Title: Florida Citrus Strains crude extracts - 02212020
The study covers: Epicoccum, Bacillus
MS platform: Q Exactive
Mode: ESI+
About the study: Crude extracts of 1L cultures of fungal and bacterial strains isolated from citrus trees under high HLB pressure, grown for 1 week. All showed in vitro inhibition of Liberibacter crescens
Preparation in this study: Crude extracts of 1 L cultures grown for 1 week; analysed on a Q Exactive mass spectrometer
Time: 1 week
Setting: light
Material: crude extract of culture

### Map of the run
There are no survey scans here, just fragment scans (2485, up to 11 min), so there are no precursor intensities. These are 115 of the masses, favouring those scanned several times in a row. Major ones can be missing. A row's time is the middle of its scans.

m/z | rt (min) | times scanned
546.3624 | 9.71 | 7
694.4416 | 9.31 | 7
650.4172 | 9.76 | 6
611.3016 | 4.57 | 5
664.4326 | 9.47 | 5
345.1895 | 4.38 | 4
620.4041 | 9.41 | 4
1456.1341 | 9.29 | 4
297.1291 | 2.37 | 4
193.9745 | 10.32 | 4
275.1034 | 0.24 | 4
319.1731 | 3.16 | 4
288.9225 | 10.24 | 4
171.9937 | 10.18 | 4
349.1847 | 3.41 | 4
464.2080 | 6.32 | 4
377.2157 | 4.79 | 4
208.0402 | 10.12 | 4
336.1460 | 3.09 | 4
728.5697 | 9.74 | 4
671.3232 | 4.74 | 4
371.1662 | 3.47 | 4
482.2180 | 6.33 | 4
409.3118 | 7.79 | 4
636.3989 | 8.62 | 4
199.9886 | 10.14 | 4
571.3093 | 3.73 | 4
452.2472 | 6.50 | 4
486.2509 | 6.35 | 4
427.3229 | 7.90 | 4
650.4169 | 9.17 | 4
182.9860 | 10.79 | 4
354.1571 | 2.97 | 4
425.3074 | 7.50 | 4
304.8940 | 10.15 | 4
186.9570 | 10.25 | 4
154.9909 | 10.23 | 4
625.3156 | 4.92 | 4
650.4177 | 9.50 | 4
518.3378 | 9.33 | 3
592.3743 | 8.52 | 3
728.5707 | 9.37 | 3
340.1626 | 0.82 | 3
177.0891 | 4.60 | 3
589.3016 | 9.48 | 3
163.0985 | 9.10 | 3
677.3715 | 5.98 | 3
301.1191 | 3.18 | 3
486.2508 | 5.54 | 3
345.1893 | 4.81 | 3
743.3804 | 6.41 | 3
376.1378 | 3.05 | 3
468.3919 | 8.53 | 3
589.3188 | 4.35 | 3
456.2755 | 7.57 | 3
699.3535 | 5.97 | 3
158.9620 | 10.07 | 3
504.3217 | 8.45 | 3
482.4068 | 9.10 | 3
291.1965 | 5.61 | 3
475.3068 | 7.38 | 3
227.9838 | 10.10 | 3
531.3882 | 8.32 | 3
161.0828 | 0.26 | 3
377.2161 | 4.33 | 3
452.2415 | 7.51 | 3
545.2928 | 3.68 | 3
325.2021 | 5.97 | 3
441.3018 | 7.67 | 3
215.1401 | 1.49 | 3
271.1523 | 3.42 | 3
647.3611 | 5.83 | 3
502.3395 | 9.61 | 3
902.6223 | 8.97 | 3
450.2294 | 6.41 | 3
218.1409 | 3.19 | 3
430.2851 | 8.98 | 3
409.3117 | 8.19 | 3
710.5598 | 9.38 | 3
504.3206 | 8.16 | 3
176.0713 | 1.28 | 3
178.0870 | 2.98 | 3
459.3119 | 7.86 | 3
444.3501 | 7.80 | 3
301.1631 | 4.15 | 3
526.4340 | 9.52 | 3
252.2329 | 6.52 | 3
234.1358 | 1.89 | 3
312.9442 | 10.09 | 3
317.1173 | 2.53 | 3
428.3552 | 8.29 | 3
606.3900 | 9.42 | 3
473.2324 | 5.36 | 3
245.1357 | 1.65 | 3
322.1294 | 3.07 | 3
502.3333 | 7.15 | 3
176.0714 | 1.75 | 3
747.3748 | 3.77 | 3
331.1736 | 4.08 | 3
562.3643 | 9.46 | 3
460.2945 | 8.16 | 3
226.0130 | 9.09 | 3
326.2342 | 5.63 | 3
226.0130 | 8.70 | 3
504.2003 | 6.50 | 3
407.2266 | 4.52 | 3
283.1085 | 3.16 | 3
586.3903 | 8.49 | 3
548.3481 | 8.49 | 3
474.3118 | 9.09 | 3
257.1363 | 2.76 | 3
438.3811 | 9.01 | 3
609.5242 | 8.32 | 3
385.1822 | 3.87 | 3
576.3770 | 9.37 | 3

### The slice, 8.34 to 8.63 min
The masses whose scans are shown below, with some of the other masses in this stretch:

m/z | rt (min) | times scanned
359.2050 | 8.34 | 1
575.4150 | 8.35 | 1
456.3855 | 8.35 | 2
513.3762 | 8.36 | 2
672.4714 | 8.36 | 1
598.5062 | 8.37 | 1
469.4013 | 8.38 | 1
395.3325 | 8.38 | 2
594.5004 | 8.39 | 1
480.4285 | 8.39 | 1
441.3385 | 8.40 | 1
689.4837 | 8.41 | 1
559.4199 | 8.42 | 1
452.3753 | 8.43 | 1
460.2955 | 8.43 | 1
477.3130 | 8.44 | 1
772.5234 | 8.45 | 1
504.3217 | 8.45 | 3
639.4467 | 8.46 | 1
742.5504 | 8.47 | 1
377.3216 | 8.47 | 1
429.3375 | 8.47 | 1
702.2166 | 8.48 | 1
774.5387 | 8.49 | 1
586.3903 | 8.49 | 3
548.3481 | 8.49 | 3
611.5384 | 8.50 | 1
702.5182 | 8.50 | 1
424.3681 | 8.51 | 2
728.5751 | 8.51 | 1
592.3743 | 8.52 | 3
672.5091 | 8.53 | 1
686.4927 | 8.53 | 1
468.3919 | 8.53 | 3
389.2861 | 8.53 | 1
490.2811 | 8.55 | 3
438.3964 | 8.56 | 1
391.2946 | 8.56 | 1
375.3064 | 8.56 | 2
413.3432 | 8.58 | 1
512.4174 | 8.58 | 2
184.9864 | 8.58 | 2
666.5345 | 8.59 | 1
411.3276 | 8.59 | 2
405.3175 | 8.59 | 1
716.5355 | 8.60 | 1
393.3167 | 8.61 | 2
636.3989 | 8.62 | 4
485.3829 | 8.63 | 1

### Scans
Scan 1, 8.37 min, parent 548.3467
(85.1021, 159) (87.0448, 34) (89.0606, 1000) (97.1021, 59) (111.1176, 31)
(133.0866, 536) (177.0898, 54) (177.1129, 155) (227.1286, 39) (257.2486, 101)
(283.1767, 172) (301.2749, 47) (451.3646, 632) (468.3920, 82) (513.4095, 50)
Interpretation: [M+NH4]+ of C24H50O10S; a weak lead is CCCCCCCCCCCCOCCOCCOCCOCCOCCOCCOS(=O)(=O)O or something close to it. Likely class: Organic sulfuric acids and derivatives.
Peaks:
- m/z 451.3646 C24H51O7+
- m/z 301.2749 C18H37O3+
- m/z 283.1767 C12H27O7+
- m/z 257.2486 C16H33O2+
- m/z 177.1129 C8H17O4+
- m/z 133.0866 C6H13O3+
- m/z 97.1021 C7H13+
- m/z 89.0606 C4H9O2+
- m/z 85.1021 C6H13+

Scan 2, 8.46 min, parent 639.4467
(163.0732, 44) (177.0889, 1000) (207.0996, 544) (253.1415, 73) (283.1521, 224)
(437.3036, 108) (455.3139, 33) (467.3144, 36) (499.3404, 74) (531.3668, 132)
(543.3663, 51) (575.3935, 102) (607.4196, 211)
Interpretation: Mass differences fit CH4O to 607.4196. Formula: undetermined. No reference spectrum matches.

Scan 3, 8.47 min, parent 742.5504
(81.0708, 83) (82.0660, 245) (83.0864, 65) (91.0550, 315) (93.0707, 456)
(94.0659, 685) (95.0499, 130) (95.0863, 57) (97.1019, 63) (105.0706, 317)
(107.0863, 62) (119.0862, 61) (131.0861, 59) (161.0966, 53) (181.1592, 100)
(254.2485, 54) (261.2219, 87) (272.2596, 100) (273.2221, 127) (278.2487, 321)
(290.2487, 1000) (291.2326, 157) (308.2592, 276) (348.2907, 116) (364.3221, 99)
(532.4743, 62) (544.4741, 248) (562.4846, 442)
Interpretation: Candidate ion formulas, none certain: C41H76NO10+ 0.82. Top candidate: [M+H]+ of C41H75NO10. Under C41H76NO10+: fragment formulas: 562.4846 C35H64NO4+, 544.4741 C35H62NO3+, 532.4743 C34H62NO3+, 364.3221 C23H42NO2+, 348.2907 C22H38NO2+, 308.2592 C19H34NO2+, 291.2326 C19H31O2+, 290.2487 C19H32NO+, 278.2487 C18H32NO+, 273.2221 C19H29O+, 272.2596 C16H34NO2+, 261.2219 C18H29O+, 254.2485 C16H32NO+, 181.1592 C12H21O+, 161.0966 C11H13O+, 131.0861 C10H11+, 119.0862 C9H11+, 107.0863 C8H11+, 105.0706 C8H9+, 97.1019 C7H13+, 95.0863 C7H11+, 95.0499 C6H7O+, 94.0659 C6H8N+, 93.0707 C7H9+, 91.0550 C7H7+, 83.0864 C6H11+, 82.0660 C5H8N+, 81.0708 C6H9+. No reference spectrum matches.

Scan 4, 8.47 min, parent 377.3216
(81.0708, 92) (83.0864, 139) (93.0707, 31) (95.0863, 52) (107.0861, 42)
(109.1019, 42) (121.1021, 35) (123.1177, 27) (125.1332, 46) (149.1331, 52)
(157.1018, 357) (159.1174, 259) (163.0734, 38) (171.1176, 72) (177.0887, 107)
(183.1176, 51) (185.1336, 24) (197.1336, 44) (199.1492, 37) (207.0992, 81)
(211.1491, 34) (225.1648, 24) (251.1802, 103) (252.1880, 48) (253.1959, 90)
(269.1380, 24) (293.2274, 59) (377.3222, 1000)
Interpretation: Ion formula C28H41+; adduct and structure open.
Peaks:
- m/z 377.3222 precursor
- m/z 293.2274 C22H29+
- m/z 253.1959 C19H25+
- m/z 252.1880 C19H24+•
- m/z 251.1802 C19H23+
- m/z 225.1648 C17H21+
- m/z 211.1491 C16H19+
- m/z 199.1492 C15H19+
- m/z 197.1336 C15H17+
- m/z 185.1336 C14H17+
- m/z 183.1176 C14H15+
- m/z 171.1176 C13H15+
- m/z 159.1174 C12H15+
- m/z 157.1018 C12H13+
- m/z 149.1331 C11H17+
- m/z 125.1332 C9H17+
- m/z 123.1177 C9H15+
- m/z 121.1021 C9H13+
- m/z 109.1019 C8H13+
- m/z 107.0861 C8H11+
- m/z 95.0863 C7H11+
- m/z 93.0707 C7H9+
- m/z 83.0864 C6H11+
- m/z 81.0708 C6H9+
Ranked candidates:
- 9% CC(C)C(C)C=CC(C)C1CCC2C3=C(CCC21C)C1(C)CCC(O)CC1(O)C=C3 as [M+H-2H2O]+ (in silico)
- 4% Cc1c2c(cc3c1CCC1(C)C3CCC1C(C)C=CC(C)C(C)C)CCC=C2 as [M+H]+
- 3% CC(C)C(C)C=CC(C)C1CCC2C3=CC=C4CC(O)CC(O)C4(C)C3CCC21C as [M+H-2H2O]+
- 84% none of these

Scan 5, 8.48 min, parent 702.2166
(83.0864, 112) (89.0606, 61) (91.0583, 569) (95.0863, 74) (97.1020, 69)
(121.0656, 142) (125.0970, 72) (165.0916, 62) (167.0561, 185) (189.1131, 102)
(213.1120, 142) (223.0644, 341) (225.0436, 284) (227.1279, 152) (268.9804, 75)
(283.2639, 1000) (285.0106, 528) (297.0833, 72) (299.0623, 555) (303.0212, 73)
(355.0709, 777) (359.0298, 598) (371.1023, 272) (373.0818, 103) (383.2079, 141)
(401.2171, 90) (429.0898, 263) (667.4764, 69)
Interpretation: Likely siloxane background ion.

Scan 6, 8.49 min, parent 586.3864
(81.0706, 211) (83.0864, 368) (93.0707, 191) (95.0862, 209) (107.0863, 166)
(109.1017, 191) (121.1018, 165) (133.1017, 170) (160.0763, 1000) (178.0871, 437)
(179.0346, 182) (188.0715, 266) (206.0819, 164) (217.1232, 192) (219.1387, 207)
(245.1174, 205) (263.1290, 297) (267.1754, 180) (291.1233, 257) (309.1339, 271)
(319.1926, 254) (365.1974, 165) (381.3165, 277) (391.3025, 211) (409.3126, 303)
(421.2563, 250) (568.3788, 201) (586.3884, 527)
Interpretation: Candidate ion formulas, none certain: C33H52N3O6+ 0.64. Top candidate: [M+H]+ of C33H51N3O6. Under C33H52N3O6+: fragments: 568.3788 C33H50N3O5+, 409.3126 C28H41O2+, 391.3025 C28H39O+, 381.3165 C27H41O+, 365.1974 C20H29O6+, 319.1926 C19H27O4+, 267.1754 C19H23O+, 263.1290 C15H19O4+, 219.1387 C14H19O2+, 217.1232 C14H17O2+, 206.0819 C11H12NO3+, 188.0715 C11H10NO2+, 179.0346 C9H7O4+, 178.0871 C10H12NO2+, 160.0763 C10H10NO+, 133.1017 C10H13+, 121.1018 C9H13+, 109.1017 C8H13+, 107.0863 C8H11+, 95.0862 C7H11+, 93.0707 C7H9+, 83.0864 C6H11+, 81.0706 C6H9+. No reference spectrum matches.

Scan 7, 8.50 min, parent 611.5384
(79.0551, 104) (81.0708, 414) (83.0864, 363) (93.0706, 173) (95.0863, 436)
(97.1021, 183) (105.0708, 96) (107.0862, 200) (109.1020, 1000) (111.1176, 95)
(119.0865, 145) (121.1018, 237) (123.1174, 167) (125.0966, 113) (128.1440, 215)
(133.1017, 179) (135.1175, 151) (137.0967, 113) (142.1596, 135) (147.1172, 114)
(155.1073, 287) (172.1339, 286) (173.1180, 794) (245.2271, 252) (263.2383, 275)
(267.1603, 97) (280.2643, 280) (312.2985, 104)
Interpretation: Candidate ion formulas, none certain: C36H71N2O5+ 0.81. Under C36H71N2O5+: fragments: 280.2643 C18H34NO+, 267.1603 C15H23O4+, 263.2383 C18H31O+, 245.2271 C18H29+, 173.1180 C9H17O3+, 172.1339 C9H18NO2+, 155.1073 C9H15O2+, 147.1172 C11H15+, 142.1596 C9H20N+, 137.0967 C9H13O+, 135.1175 C10H15+, 133.1017 C10H13+, 128.1440 C8H18N+, 125.0966 C8H13O+, 123.1174 C9H15+, 121.1018 C9H13+, 119.0865 C9H11+, 111.1176 C8H15+, 109.1020 C8H13+, 107.0862 C8H11+, 105.0708 C8H9+, 97.1021 C7H13+, 95.0863 C7H11+, 93.0706 C7H9+, 83.0864 C6H11+, 81.0708 C6H9+, 79.0551 C6H7+. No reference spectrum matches.

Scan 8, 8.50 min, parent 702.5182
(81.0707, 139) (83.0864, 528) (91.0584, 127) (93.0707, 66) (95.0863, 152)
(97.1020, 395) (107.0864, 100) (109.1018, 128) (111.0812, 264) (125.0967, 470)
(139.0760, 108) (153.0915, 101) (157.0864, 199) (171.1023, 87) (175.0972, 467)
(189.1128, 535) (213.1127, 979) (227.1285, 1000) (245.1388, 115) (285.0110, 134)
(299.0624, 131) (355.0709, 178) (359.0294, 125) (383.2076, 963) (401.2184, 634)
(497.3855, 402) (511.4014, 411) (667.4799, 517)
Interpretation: Ion formula probably C38H72NO10+.
Peaks:
- m/z 667.4799 C38H67O9+
- m/z 511.4014 C30H55O6+
- m/z 497.3855 C29H53O6+
- m/z 401.2184 C20H33O8+
- m/z 383.2076 C20H31O7+
- m/z 245.1388 C12H21O5+
- m/z 227.1285 C12H19O4+
- m/z 213.1127 C11H17O4+
- m/z 189.1128 C9H17O4+
- m/z 175.0972 C8H15O4+
- m/z 171.1023 C9H15O3+
- m/z 157.0864 C8H13O3+
- m/z 153.0915 C9H13O2+
- m/z 139.0760 C8H11O2+
- m/z 125.0967 C8H13O+
- m/z 111.0812 C7H11O+
- m/z 109.1018 C8H13+
- m/z 107.0864 C8H11+
- m/z 97.1020 C7H13+
- m/z 95.0863 C7H11+
- m/z 93.0707 C7H9+
- m/z 83.0864 C6H11+
- m/z 81.0707 C6H9+

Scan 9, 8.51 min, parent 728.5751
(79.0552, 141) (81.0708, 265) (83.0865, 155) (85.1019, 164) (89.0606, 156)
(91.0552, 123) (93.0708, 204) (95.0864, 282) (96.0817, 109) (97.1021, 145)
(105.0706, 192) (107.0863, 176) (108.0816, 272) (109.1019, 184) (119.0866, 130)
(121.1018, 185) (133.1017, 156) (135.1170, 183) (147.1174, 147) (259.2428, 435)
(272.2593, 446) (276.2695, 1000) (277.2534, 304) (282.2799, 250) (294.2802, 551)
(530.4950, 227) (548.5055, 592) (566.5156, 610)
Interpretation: Small ions: 147.1174 C11H15+, 135.1170 C10H15+, 133.1017 C10H13+, 121.1018 C9H13+, 119.0866 C9H11+, 109.1019 C8H13+, 108.0816 C7H10N+, 107.0863 C8H11+, 105.0706 C8H9+, 97.1021 C7H13+, 96.0817 C6H10N+, 95.0864 C7H11+, 93.0708 C7H9+, 91.0552 C7H7+, 89.0606 C4H9O2+, 85.1019 C6H13+, 83.0865 C6H11+, 81.0708 C6H9+, 79.0552 C6H7+. Possible markers: 89.0606 (polyethylene glycol unit). Candidate ion formulas, none certain: C45H79NO4P+ 0.09. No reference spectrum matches.

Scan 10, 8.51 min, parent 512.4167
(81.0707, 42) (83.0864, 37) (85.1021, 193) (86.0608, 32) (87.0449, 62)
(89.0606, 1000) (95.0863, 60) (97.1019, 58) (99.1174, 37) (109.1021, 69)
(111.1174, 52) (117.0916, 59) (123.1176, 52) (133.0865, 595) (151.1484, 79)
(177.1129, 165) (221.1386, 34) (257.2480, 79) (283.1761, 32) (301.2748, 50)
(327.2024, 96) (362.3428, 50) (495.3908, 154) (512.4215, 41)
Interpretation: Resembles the [M+NH4]+ spectrum of Polidocanol (CCCCCCCCCCCCOCCOCCOCCOCCOCCOCCOCCOCCOCCO, m/z 600.4681); the precursor differs by -C4H8O2. Formula C26H54O8, [M+NH4]+. The formula is firmer than the structure.
Peaks:
- m/z 512.4215 precursor
- m/z 495.3908 C26H55O8+
- m/z 327.2024 C14H31O8+
- m/z 283.1761 C12H27O7+
- m/z 257.2480 C16H33O2+
- m/z 221.1386 C10H21O5+
- m/z 177.1129 C8H17O4+
- m/z 133.0865 C6H13O3+
- m/z 117.0916 C6H13O2+
- m/z 111.1174 C8H15+
- m/z 99.1174 C7H15+
- m/z 97.1019 C7H13+
- m/z 89.0606 C4H9O2+
- m/z 87.0449 C4H7O2+
- m/z 85.1021 C6H13+
- m/z 83.0864 C6H11+

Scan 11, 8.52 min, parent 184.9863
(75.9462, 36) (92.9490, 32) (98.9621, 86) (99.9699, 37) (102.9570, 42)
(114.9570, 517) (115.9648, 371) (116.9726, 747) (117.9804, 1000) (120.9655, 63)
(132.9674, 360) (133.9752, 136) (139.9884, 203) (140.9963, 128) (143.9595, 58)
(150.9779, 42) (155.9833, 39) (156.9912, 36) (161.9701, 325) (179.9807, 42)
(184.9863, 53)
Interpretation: Likely inorganic or metal-containing ion.

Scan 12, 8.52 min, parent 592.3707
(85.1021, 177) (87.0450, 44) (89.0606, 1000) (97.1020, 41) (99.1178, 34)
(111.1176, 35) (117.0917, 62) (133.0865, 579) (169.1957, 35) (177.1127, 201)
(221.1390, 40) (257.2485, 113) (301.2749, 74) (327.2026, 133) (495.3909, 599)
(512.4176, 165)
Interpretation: Small ions: 133.0865 C6H13O3+, 117.0917 C6H13O2+, 89.0606 C4H9O2+, 85.1021 C6H13+. Possible markers: 133.0865 (polyethylene glycol unit), 89.0606 (polyethylene glycol unit). Formula: undetermined. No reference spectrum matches.

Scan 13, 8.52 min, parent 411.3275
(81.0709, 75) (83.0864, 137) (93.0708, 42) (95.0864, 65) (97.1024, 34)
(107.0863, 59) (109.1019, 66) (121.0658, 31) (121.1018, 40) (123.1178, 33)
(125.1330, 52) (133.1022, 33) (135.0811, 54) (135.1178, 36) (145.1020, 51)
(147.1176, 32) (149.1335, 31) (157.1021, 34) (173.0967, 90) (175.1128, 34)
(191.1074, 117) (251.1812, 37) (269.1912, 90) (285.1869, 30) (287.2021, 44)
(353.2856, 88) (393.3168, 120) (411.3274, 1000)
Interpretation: Ion formula C28H43O2+; adduct and structure open. Likely class: Steroids and steroid derivatives.
Peaks:
- m/z 411.3274 precursor
- m/z 393.3168 C28H41O+
- m/z 353.2856 C25H37O+
- m/z 287.2021 C19H27O2+
- m/z 285.1869 C19H25O2+
- m/z 269.1912 C19H25O+
- m/z 251.1812 C19H23+
- m/z 191.1074 C12H15O2+
- m/z 175.1128 C12H15O+
- m/z 173.0967 C12H13O+
- m/z 157.1021 C12H13+
- m/z 149.1335 C11H17+
- m/z 147.1176 C11H15+
- m/z 145.1020 C11H13+
- m/z 135.1178 C10H15+
- m/z 135.0811 C9H11O+
- m/z 133.1022 C10H13+
- m/z 125.1330 C9H17+
- m/z 123.1178 C9H15+
- m/z 121.1018 C9H13+
- m/z 121.0658 C8H9O+
- m/z 109.1019 C8H13+
- m/z 107.0863 C8H11+
- m/z 97.1024 C7H13+
- m/z 95.0864 C7H11+
- m/z 93.0708 C7H9+
- m/z 83.0864 C6H11+
- m/z 81.0709 C6H9+

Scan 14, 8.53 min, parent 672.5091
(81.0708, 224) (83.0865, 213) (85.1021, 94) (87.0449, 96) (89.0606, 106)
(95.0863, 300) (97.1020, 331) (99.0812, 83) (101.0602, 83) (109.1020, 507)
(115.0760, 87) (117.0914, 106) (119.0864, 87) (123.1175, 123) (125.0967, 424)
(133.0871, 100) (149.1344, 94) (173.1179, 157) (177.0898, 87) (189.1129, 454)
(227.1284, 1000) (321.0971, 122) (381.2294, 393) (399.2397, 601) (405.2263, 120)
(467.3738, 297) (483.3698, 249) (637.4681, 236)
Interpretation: Ion formula probably C37H70NO9+.
Peaks:
- m/z 637.4681 C37H65O8+
- m/z 483.3698 C28H51O6+
- m/z 467.3738 C28H51O5+
- m/z 399.2397 C21H35O7+
- m/z 227.1284 C12H19O4+
- m/z 189.1129 C9H17O4+
- m/z 173.1179 C9H17O3+
- m/z 125.0967 C8H13O+
- m/z 123.1175 C9H15+
- m/z 119.0864 C9H11+
- m/z 117.0914 C6H13O2+
- m/z 115.0760 C6H11O2+
- m/z 109.1020 C8H13+
- m/z 101.0602 C5H9O2+
- m/z 99.0812 C6H11O+
- m/z 97.1020 C7H13+
- m/z 95.0863 C7H11+
- m/z 87.0449 C4H7O2+
- m/z 85.1021 C6H13+
- m/z 83.0865 C6H11+
- m/z 81.0708 C6H9+

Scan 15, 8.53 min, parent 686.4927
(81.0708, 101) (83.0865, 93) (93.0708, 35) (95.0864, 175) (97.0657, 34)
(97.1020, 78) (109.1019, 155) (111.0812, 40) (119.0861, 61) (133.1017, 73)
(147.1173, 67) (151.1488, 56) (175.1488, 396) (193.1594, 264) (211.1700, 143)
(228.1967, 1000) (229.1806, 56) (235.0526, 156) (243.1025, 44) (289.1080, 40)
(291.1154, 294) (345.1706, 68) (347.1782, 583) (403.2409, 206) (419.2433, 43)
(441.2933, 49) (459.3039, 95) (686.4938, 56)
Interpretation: Small ions: 151.1488 C11H19+, 147.1173 C11H15+, 133.1017 C10H13+, 119.0861 C9H11+, 109.1019 C8H13+, 97.1020 C7H13+, 95.0864 C7H11+, 83.0865 C6H11+, 81.0708 C6H9+. Candidate ion formulas, none certain: C41H69NO5P+ 0.16. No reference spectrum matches.

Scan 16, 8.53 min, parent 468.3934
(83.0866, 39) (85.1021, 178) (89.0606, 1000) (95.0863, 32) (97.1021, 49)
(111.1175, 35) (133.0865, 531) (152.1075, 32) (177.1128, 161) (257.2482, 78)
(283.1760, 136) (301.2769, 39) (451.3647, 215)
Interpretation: C24H54NO7+; most likely C24H50O7 as [M+NH4]+. No structure assigned. Likely class: Organooxygen compounds.
Peaks:
- m/z 451.3647 C24H51O7+
- m/z 283.1760 C12H27O7+
- m/z 257.2482 C16H33O2+
- m/z 97.1021 C7H13+
- m/z 85.1021 C6H13+
Ranked candidates for C24H50O7 [M+NH4]+:
- 20% Hexaethylene glycol monododecyl ether, CCCCCCCCCCCCOCCOCCOCCOCCOCCOCCO
- 5% CCCCCCCCCCC(C)OCCOCCOCCOCCOCCOCCO (in silico)
- 75% none of these

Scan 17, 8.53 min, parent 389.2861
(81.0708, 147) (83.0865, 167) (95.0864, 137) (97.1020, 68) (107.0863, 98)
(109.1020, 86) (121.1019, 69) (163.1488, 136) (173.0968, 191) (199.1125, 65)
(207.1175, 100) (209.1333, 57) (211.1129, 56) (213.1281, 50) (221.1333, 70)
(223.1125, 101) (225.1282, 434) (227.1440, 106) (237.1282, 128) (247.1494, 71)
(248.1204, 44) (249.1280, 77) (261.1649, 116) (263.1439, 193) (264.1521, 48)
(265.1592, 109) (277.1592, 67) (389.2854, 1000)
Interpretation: Ion formula probably C28H37O+. Another ion of the same compound would help confirm this.
Peaks:
- m/z 389.2854 precursor
- m/z 277.1592 C20H21O+
- m/z 265.1592 C19H21O+
- m/z 264.1521 C19H20O+•
- m/z 263.1439 C19H19O+
- m/z 261.1649 C20H21+
- m/z 249.1280 C18H17O+
- m/z 248.1204 C18H16O+•
- m/z 247.1494 C19H19+
- m/z 237.1282 C17H17O+
- m/z 227.1440 C16H19O+
- m/z 225.1282 C16H17O+
- m/z 223.1125 C16H15O+
- m/z 221.1333 C17H17+
- m/z 213.1281 C15H17O+
- m/z 211.1129 C15H15O+
- m/z 209.1333 C16H17+
- m/z 207.1175 C16H15+
- m/z 199.1125 C14H15O+
- m/z 173.0968 C12H13O+
- m/z 163.1488 C12H19+
- m/z 121.1019 C9H13+
- m/z 109.1020 C8H13+
- m/z 107.0863 C8H11+
- m/z 97.1020 C7H13+
- m/z 95.0864 C7H11+
- m/z 83.0865 C6H11+
- m/z 81.0708 C6H9+

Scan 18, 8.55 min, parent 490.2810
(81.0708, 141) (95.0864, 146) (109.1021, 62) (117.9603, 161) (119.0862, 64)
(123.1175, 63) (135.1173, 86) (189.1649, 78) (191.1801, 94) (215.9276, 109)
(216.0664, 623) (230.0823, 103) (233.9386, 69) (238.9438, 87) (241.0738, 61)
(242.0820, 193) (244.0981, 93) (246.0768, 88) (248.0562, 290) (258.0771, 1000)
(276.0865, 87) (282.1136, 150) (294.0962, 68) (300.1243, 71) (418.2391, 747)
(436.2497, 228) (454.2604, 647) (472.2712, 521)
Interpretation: C27H40NO7+; most likely C27H39NO7 as [M+H]+. No structure assigned.
Peaks:
- m/z 472.2712 C27H38NO6+
- m/z 454.2604 C27H36NO5+
- m/z 436.2497 C27H34NO4+
- m/z 418.2391 C27H32NO3+
- m/z 300.1243 C17H18NO4+
- m/z 258.0771 C14H12NO4+
- m/z 248.0562 C12H10NO5+
- m/z 246.0768 C13H12NO4+
- m/z 244.0981 C14H14NO3+
- m/z 242.0820 C14H12NO3+
- m/z 230.0823 C13H12NO3+
- m/z 216.0664 C12H10NO3+
- m/z 191.1801 C14H23+
- m/z 189.1649 C14H21+
- m/z 135.1173 C10H15+
- m/z 123.1175 C9H15+
- m/z 119.0862 C9H11+
- m/z 109.1021 C8H13+
- m/z 95.0864 C7H11+
- m/z 81.0708 C6H9+

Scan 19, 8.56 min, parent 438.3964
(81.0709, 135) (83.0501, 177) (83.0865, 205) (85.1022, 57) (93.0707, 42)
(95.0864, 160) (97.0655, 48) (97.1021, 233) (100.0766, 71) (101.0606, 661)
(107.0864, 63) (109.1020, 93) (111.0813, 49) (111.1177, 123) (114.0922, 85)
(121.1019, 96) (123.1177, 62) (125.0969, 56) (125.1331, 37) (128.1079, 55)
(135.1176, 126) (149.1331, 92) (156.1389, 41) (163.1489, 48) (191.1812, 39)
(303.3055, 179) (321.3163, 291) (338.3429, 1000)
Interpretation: C27H52NO3+; most likely C27H51NO3 as [M+H]+. No structure assigned.
Peaks:
- m/z 338.3429 C22H44NO+
- m/z 321.3163 C22H41O+
- m/z 303.3055 C22H39+
- m/z 163.1489 C12H19+
- m/z 156.1389 C9H18NO+
- m/z 149.1331 C11H17+
- m/z 135.1176 C10H15+
- m/z 128.1079 C7H14NO+
- m/z 125.0969 C8H13O+
- m/z 123.1177 C9H15+
- m/z 121.1019 C9H13+
- m/z 114.0922 C6H12NO+
- m/z 111.1177 C8H15+
- m/z 111.0813 C7H11O+
- m/z 109.1020 C8H13+
- m/z 107.0864 C8H11+
- m/z 101.0606 C5H9O2+
- m/z 100.0766 C5H10NO+
- m/z 97.1021 C7H13+
- m/z 97.0655 C6H9O+
- m/z 95.0864 C7H11+
- m/z 93.0707 C7H9+
- m/z 85.1022 C6H13+
- m/z 83.0865 C6H11+
- m/z 83.0501 C5H7O+
- m/z 81.0709 C6H9+

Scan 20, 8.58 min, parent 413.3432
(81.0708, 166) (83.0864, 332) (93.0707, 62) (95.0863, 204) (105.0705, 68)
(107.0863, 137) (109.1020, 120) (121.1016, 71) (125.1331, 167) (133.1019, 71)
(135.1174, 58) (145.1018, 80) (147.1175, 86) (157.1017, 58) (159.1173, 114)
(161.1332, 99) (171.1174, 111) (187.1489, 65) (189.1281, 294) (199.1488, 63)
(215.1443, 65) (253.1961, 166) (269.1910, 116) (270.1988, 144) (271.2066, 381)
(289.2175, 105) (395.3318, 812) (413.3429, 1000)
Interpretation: Ion formula C28H45O2+; adduct and structure open.
Peaks:
- m/z 413.3429 precursor
- m/z 395.3318 C28H43O+
- m/z 289.2175 C19H29O2+
- m/z 271.2066 C19H27O+
- m/z 270.1988 C19H26O+•
- m/z 269.1910 C19H25O+
- m/z 253.1961 C19H25+
- m/z 215.1443 C15H19O+
- m/z 199.1488 C15H19+
- m/z 189.1281 C13H17O+
- m/z 187.1489 C14H19+
- m/z 171.1174 C13H15+
- m/z 161.1332 C12H17+
- m/z 159.1173 C12H15+
- m/z 157.1017 C12H13+
- m/z 147.1175 C11H15+
- m/z 145.1018 C11H13+
- m/z 135.1174 C10H15+
- m/z 133.1019 C10H13+
- m/z 125.1331 C9H17+
- m/z 121.1016 C9H13+
- m/z 109.1020 C8H13+
- m/z 107.0863 C8H11+
- m/z 105.0705 C8H9+
- m/z 95.0863 C7H11+
- m/z 93.0707 C7H9+
- m/z 83.0864 C6H11+
- m/z 81.0708 C6H9+
Ranked candidates for C28H44O2 [M+H]+:
- 10% 1alpha-hydroxyvitamin D2, C=C1C(=CC=C2CCCC3(C)C2CCC3C(C)C=CC(C)C(C)C)CC(O)CC1O
- 5% 3beta-hydroxyergosta-8,24(28)-dien-7-one, C=C(CCC(C)C1CCC2C3=C(CCC21C)C1(C)CCC(O)CC1CC3=O)C(C)C
- 85% none of these

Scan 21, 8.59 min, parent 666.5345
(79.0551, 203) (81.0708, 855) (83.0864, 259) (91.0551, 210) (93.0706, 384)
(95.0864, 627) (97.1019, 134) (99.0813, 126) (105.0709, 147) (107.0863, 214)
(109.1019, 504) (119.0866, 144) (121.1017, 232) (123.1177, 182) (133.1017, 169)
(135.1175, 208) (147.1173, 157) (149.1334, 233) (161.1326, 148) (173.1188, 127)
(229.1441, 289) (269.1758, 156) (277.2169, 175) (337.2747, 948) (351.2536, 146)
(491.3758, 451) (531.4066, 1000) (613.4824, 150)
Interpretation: Candidate ion formulas, none certain: C39H72NO7+ 0.50. Under C39H72NO7+: assigned product ions: 491.3758 C30H51O5+, 351.2536 C21H35O4+, 337.2747 C21H37O3+, 277.2169 C18H29O2+, 269.1758 C15H25O4+, 229.1441 C12H21O4+, 173.1188 C9H17O3+, 161.1326 C12H17+, 149.1334 C11H17+, 147.1173 C11H15+, 135.1175 C10H15+, 133.1017 C10H13+, 123.1177 C9H15+, 121.1017 C9H13+, 119.0866 C9H11+, 109.1019 C8H13+, 107.0863 C8H11+, 105.0709 C8H9+, 99.0813 C6H11O+, 97.1019 C7H13+, 95.0864 C7H11+, 93.0706 C7H9+, 91.0551 C7H7+, 83.0864 C6H11+, 81.0708 C6H9+, 79.0551 C6H7+. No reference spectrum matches. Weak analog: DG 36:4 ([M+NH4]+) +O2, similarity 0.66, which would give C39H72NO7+.

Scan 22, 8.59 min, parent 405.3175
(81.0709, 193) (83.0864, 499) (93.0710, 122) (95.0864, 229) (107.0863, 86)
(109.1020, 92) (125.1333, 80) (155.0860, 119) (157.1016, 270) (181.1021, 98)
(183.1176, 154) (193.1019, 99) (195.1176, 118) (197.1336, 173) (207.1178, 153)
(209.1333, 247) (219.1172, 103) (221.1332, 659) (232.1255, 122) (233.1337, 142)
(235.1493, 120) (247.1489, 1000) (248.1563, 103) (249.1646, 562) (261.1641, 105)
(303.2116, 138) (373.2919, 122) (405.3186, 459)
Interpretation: Ion formula probably C29H41O+. Another ion of the same compound would help confirm this.
Peaks:
- m/z 405.3186 precursor
- m/z 373.2919 C28H37+
- m/z 303.2116 C23H27+
- m/z 261.1641 C20H21+
- m/z 249.1646 C19H21+
- m/z 248.1563 C19H20+•
- m/z 247.1489 C19H19+
- m/z 235.1493 C18H19+
- m/z 233.1337 C18H17+
- m/z 232.1255 C18H16+•
- m/z 221.1332 C17H17+
- m/z 219.1172 C17H15+
- m/z 209.1333 C16H17+
- m/z 207.1178 C16H15+
- m/z 197.1336 C15H17+
- m/z 195.1176 C15H15+
- m/z 193.1019 C15H13+
- m/z 183.1176 C14H15+
- m/z 181.1021 C14H13+
- m/z 157.1016 C12H13+
- m/z 155.0860 C12H11+
- m/z 125.1333 C9H17+
- m/z 109.1020 C8H13+
- m/z 107.0863 C8H11+
- m/z 95.0864 C7H11+
- m/z 93.0710 C7H9+
- m/z 83.0864 C6H11+
- m/z 81.0709 C6H9+

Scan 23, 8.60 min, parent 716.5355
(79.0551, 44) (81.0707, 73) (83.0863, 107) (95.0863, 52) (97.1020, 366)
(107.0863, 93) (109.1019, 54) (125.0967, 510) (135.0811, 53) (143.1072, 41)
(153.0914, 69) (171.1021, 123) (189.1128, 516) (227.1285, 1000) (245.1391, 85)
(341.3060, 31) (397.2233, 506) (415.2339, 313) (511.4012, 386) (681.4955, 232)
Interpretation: Ion formula probably C39H74NO10+.
Peaks:
- m/z 681.4955 C39H69O9+
- m/z 511.4012 C30H55O6+
- m/z 415.2339 C21H35O8+
- m/z 245.1391 C12H21O5+
- m/z 227.1285 C12H19O4+
- m/z 189.1128 C9H17O4+
- m/z 171.1021 C9H15O3+
- m/z 153.0914 C9H13O2+
- m/z 143.1072 C8H15O2+
- m/z 135.0811 C9H11O+
- m/z 125.0967 C8H13O+
- m/z 109.1019 C8H13+
- m/z 107.0863 C8H11+
- m/z 97.1020 C7H13+
- m/z 95.0863 C7H11+
- m/z 83.0863 C6H11+
- m/z 81.0707 C6H9+
- m/z 79.0551 C6H7+

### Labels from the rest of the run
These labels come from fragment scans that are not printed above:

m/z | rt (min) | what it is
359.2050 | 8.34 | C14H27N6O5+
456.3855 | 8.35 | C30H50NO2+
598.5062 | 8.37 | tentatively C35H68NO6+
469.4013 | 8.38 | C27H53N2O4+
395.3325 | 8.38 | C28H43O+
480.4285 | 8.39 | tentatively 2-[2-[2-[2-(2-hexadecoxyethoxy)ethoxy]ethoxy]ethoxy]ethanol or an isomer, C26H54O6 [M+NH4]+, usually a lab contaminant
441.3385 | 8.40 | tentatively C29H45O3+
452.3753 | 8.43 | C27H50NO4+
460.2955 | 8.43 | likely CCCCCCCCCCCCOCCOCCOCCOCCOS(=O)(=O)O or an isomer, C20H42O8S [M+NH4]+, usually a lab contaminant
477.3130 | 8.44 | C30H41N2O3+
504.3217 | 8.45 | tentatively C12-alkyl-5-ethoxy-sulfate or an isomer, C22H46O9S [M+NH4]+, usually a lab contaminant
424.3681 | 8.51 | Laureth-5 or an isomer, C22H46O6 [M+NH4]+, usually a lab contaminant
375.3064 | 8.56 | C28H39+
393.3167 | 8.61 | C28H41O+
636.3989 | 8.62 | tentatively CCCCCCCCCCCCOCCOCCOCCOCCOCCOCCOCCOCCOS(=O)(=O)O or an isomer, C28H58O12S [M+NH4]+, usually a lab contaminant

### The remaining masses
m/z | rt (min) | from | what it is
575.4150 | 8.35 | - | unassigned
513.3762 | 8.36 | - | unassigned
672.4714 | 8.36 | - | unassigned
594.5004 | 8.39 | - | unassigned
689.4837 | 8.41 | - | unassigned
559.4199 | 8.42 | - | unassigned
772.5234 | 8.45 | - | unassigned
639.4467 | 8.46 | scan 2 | unassigned
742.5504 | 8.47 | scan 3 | unassigned
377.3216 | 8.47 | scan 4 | C28H41+
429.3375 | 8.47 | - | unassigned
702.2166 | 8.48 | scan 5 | probably a siloxane background ion
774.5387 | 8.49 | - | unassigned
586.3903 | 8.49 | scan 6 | unassigned
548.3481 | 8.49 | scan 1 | tentatively CCCCCCCCCCCCOCCOCCOCCOCCOCCOCCOS(=O)(=O)O or an isomer, C24H50O10S [M+NH4]+, usually a lab contaminant
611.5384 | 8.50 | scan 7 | unassigned
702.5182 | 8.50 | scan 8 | tentatively C38H72NO10+
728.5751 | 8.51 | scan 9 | unassigned
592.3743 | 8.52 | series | probably a PEG-type polymer or detergent, one of a series with steps of C2H4O
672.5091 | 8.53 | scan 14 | tentatively C37H70NO9+
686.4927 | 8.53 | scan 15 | unassigned
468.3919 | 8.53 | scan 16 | probably C24H50O7 [M+NH4]+
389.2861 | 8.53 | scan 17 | tentatively C28H37O+
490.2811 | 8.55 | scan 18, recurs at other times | probably C27H39NO7 [M+H]+ (perhaps background, or a peak's tail)
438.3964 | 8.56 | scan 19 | probably C27H51NO3 [M+H]+
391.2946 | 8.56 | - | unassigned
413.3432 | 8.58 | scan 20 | C28H45O2+
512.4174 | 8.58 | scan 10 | probably C26H54O8 [M+NH4]+
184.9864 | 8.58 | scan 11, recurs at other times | probably an inorganic or metal-containing ion (perhaps background, or a peak's tail)
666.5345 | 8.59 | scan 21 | unassigned
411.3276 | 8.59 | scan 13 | C28H43O2+
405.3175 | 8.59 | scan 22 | tentatively C29H41O+
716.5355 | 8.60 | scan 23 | tentatively C39H74NO10+
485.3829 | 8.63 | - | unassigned